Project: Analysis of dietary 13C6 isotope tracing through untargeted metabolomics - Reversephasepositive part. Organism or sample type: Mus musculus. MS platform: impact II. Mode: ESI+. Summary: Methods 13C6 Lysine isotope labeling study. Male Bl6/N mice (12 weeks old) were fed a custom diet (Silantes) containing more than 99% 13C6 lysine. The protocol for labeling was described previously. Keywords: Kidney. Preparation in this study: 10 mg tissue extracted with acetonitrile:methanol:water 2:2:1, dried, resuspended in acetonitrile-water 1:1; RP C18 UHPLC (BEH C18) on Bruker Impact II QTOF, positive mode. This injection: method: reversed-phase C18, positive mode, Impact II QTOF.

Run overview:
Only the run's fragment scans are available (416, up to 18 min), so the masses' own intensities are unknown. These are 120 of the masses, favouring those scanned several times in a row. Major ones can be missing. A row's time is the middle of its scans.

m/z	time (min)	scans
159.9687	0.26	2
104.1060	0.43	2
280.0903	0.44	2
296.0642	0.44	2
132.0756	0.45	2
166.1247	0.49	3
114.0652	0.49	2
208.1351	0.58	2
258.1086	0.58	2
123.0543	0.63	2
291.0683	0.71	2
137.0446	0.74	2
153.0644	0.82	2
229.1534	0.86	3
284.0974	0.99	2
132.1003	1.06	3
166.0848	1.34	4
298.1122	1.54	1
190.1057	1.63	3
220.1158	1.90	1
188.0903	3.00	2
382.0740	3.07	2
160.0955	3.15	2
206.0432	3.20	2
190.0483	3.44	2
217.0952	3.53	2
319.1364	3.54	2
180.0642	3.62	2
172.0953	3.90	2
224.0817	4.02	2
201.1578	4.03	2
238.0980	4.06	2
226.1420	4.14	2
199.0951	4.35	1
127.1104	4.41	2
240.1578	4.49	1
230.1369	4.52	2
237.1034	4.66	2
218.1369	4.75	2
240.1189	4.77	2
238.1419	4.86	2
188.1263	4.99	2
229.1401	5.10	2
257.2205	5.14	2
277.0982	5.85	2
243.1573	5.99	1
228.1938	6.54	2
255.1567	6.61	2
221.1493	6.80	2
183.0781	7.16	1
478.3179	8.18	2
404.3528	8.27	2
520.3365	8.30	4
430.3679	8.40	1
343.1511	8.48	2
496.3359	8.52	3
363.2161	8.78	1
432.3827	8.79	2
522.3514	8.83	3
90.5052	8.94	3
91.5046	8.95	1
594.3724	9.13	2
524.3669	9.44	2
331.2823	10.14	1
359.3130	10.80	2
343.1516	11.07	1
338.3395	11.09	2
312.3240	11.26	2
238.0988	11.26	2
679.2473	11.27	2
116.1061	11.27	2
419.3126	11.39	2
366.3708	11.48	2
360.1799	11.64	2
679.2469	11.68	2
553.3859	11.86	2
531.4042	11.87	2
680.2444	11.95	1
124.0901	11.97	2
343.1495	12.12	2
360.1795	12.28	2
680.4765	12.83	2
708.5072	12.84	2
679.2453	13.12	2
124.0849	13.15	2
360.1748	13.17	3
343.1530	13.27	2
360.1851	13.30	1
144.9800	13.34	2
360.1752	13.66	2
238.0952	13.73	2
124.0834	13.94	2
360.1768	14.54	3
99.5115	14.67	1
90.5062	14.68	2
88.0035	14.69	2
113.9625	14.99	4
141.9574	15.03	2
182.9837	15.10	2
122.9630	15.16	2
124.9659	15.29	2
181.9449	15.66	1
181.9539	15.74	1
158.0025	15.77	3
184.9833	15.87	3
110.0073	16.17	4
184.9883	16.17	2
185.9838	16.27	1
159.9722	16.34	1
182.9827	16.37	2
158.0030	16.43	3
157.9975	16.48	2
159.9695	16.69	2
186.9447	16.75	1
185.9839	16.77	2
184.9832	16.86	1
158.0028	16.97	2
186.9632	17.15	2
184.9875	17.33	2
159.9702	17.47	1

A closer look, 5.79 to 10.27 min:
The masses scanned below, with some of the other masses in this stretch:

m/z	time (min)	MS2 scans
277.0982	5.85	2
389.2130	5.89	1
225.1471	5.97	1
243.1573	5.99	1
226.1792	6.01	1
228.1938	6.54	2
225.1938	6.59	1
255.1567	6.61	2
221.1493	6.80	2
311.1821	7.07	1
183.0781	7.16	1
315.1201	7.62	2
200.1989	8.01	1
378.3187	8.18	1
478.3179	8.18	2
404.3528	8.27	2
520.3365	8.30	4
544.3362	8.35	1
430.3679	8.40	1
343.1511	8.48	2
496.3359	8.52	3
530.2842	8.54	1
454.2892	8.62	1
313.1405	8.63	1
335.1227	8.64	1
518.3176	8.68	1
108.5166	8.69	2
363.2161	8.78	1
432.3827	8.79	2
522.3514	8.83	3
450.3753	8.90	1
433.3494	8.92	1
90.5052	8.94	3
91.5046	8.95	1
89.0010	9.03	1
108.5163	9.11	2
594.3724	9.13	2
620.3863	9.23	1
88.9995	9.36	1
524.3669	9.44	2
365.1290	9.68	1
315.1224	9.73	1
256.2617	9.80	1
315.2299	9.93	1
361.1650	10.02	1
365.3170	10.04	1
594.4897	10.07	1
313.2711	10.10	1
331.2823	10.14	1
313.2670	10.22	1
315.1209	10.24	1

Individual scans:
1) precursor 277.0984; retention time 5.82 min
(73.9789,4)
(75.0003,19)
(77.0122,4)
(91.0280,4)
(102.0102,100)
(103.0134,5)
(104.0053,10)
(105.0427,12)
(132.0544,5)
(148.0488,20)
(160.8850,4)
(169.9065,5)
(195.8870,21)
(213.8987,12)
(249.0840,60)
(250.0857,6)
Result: Composition C14H17N2O2S+; not identified further. A better scan would help confirm this.

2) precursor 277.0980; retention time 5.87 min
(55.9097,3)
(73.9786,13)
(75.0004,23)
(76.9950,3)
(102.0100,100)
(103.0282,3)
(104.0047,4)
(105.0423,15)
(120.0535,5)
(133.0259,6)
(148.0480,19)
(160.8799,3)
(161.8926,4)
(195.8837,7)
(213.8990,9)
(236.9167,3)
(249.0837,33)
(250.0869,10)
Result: Ion C14H17N2O2S+, likely [M+H]+ of C14H16N2O2S; structure open. A better scan would help confirm this. Estimated probability 0.91.

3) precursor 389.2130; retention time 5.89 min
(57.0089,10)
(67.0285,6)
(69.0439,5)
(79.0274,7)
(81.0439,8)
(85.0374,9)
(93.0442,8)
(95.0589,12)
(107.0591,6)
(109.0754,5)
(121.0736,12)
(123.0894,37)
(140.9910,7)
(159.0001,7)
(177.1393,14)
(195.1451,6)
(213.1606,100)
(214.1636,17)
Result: No confident match or formula.

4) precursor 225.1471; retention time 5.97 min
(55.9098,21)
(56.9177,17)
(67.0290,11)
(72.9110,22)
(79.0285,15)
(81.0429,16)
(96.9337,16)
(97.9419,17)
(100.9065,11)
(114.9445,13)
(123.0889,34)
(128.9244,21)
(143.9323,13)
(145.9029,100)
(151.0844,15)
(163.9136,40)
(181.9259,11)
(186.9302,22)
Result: Unassigned.

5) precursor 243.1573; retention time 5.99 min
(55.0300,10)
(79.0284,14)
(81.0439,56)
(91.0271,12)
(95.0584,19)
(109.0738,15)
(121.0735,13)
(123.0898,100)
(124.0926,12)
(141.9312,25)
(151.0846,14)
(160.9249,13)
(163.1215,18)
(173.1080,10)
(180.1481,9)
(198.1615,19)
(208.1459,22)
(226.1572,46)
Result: Not annotated.

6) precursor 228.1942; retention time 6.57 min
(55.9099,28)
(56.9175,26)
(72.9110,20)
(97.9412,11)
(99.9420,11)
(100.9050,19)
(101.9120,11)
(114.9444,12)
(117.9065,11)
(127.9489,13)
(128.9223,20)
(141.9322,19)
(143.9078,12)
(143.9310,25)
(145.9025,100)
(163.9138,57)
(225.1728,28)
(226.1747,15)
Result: Composition C13H26NO2+; not identified further. A better scan would help confirm this. Much of the strong signal is not assigned to this ion.

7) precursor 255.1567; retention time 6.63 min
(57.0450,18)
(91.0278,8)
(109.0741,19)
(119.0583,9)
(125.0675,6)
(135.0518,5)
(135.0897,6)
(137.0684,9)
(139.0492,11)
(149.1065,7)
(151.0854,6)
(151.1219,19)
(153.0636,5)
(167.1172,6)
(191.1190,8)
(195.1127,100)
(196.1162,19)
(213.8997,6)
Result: Composition C14H23O4+; not identified further. A better scan would help confirm this. Much of the strong signal is not assigned to this ion.

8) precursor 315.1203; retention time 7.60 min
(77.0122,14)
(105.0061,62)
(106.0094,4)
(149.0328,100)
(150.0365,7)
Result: Composition C18H19O5+; not identified further. A better scan would help confirm this. Much of the strong signal is not assigned to this ion.

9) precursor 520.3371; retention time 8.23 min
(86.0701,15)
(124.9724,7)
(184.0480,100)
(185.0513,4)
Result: Ion C26H51NO7P+, likely [M]+ of C26H51NO7P; structure open. A better scan would help confirm this. Estimated probability 0.71.

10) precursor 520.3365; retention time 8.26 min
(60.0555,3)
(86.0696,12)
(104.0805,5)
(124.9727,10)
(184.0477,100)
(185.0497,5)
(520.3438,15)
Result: Composition C26H51NO7P+; not identified further. A better scan would help confirm this. Much of the strong signal is not assigned to this ion.

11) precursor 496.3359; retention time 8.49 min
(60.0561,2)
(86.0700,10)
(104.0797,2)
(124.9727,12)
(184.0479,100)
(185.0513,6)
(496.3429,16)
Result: Composition C24H51NO7P+; not identified further. A better scan would help confirm this.

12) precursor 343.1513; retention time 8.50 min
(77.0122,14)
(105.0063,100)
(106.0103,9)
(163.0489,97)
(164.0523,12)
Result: Composition C20H23O5+; not identified further. A better scan would help confirm this. Much of the strong signal is not assigned to this ion.

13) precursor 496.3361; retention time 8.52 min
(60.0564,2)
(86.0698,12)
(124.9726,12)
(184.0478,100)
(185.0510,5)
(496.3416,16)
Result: Composition C24H51NO7P+; not identified further. A better scan would help confirm this.

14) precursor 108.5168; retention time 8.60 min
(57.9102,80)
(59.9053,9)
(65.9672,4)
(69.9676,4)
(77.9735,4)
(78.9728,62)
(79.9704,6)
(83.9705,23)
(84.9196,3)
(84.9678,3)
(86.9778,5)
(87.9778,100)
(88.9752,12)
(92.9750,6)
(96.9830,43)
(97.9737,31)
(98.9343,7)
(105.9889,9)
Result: Likely inorganic or metal-containing ion. Estimated probability 0.80.

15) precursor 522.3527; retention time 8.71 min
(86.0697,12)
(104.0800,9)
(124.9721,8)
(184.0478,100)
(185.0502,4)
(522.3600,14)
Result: Composition C26H53NO7P+; not identified further. A better scan would help confirm this.

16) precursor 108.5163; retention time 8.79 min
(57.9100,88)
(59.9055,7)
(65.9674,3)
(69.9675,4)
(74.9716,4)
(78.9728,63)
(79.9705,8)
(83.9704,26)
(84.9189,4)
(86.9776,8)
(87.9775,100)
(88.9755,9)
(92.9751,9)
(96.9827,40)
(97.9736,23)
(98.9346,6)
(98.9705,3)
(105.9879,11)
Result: Likely inorganic or metal-containing ion. Estimated probability 0.80.

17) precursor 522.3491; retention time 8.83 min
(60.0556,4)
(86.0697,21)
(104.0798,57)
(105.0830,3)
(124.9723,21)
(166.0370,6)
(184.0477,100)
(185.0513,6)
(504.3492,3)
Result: Ion formula probably C26H53NO7P+. A better scan would help confirm this.

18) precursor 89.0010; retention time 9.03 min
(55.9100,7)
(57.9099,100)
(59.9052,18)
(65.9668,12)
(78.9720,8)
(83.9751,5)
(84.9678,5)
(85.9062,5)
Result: Likely inorganic or metal-containing ion. Estimated probability 0.80.

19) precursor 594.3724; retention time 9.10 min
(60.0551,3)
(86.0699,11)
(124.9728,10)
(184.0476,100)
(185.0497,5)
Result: Composition C29H57NO9P+; not identified further. A better scan would help confirm this. Much of the strong signal is not assigned to this ion.

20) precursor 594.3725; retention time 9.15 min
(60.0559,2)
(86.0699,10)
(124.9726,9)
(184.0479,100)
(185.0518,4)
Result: Composition C29H57NO9P+; not identified further. A better scan would help confirm this. Estimated probability 0.97.

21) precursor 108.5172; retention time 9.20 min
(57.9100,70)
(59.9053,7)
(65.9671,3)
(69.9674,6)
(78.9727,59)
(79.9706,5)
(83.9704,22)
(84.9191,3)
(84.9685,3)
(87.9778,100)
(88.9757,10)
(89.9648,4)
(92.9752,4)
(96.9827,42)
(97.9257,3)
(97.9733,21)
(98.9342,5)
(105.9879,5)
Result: Likely inorganic or metal-containing ion. Estimated probability 0.80.

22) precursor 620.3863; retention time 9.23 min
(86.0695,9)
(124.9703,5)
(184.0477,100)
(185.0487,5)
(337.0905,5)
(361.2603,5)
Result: Composition C31H59NO9P+; not identified further. A better scan would help confirm this. Much of the strong signal is not assigned to this ion.

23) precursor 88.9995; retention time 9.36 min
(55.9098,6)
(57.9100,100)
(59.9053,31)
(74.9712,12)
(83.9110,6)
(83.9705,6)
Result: Likely inorganic or metal-containing ion. Estimated probability 0.65.

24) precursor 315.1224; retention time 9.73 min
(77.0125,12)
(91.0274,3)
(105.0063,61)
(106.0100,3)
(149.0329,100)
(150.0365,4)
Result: Ion formula probably C18H19O5+. A better scan would help confirm this. Much of the strong signal is not assigned to this ion.

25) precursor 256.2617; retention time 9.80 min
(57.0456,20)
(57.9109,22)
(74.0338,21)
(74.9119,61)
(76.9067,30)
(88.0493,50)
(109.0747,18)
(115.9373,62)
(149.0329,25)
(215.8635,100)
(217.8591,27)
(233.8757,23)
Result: Ion formula probably C16H34NO+.

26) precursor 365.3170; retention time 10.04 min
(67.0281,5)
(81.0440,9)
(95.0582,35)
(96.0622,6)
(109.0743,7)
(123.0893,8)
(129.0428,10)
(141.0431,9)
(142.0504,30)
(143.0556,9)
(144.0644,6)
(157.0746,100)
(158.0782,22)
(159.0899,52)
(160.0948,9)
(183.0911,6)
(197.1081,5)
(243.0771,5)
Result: No annotation.

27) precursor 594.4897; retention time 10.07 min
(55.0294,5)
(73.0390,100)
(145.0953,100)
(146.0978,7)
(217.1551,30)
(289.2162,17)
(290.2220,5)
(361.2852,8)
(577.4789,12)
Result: Ion formula probably C32H68NO8+. A better scan would help confirm this. Much of the strong signal is not assigned to this ion.

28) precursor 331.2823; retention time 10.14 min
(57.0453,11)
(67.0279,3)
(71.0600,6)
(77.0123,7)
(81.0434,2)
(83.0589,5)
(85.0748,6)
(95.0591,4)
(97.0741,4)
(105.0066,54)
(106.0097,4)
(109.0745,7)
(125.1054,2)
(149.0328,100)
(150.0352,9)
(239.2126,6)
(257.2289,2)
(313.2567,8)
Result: Composition C19H39O4+; not identified further. A better scan would help confirm this. Much of the strong signal is not assigned to this ion.

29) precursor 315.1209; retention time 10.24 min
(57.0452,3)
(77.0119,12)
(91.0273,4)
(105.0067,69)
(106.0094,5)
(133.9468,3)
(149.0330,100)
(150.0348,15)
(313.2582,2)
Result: Composition C18H19O5+; not identified further. A better scan would help confirm this. Much of the strong signal is not assigned to this ion.

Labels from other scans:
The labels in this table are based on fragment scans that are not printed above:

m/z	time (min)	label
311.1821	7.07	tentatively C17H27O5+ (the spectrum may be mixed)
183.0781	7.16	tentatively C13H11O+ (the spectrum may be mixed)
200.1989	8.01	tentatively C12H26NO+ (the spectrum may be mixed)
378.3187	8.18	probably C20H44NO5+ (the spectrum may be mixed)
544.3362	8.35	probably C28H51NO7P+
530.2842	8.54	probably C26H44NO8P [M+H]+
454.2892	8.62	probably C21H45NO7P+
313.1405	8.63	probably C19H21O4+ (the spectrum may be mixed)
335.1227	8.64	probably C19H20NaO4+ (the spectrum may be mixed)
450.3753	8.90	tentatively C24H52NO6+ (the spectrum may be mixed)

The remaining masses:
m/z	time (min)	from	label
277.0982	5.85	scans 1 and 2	probably C14H16N2O2S [M+H]+
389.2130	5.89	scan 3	unknown
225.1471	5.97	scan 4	unknown
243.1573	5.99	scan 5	unknown
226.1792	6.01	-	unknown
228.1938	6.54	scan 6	probably C13H26NO2+ (the spectrum may be mixed)
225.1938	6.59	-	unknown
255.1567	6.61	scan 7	probably C14H23O4+ (the spectrum may be mixed)
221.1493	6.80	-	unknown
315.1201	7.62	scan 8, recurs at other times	probably C18H19O5+ (the spectrum may be mixed) (perhaps background, or a peak's tail)
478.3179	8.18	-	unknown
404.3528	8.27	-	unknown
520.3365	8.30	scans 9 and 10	probably C26H51NO7P [M]+
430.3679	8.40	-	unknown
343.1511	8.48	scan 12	probably C20H23O5+ (the spectrum may be mixed)
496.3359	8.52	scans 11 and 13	probably C24H51NO7P+
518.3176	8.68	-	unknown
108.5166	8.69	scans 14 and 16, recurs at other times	probably an inorganic or metal-containing ion (perhaps background, or a peak's tail)
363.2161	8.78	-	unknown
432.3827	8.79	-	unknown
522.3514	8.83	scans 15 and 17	probably C26H53NO7P+
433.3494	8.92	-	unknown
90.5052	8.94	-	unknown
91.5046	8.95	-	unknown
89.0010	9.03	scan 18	probably an inorganic or metal-containing ion
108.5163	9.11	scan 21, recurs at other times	probably an inorganic or metal-containing ion (perhaps background, or a peak's tail)
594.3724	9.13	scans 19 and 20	probably C29H57NO9P+ (the spectrum may be mixed)
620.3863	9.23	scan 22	probably C31H59NO9P+ (the spectrum may be mixed)
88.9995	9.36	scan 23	probably an inorganic or metal-containing ion
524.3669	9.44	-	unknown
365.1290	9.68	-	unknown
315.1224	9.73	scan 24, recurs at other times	tentatively C18H19O5+ (the spectrum may be mixed) (perhaps background, or a peak's tail)
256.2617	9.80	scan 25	tentatively C16H34NO+
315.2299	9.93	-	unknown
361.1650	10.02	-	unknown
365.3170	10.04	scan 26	unknown
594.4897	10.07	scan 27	tentatively C32H68NO8+ (the spectrum may be mixed)
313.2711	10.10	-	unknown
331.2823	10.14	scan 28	probably C19H39O4+ (the spectrum may be mixed)
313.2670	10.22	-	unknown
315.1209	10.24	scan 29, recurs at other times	probably C18H19O5+ (the spectrum may be mixed) (perhaps background, or a peak's tail)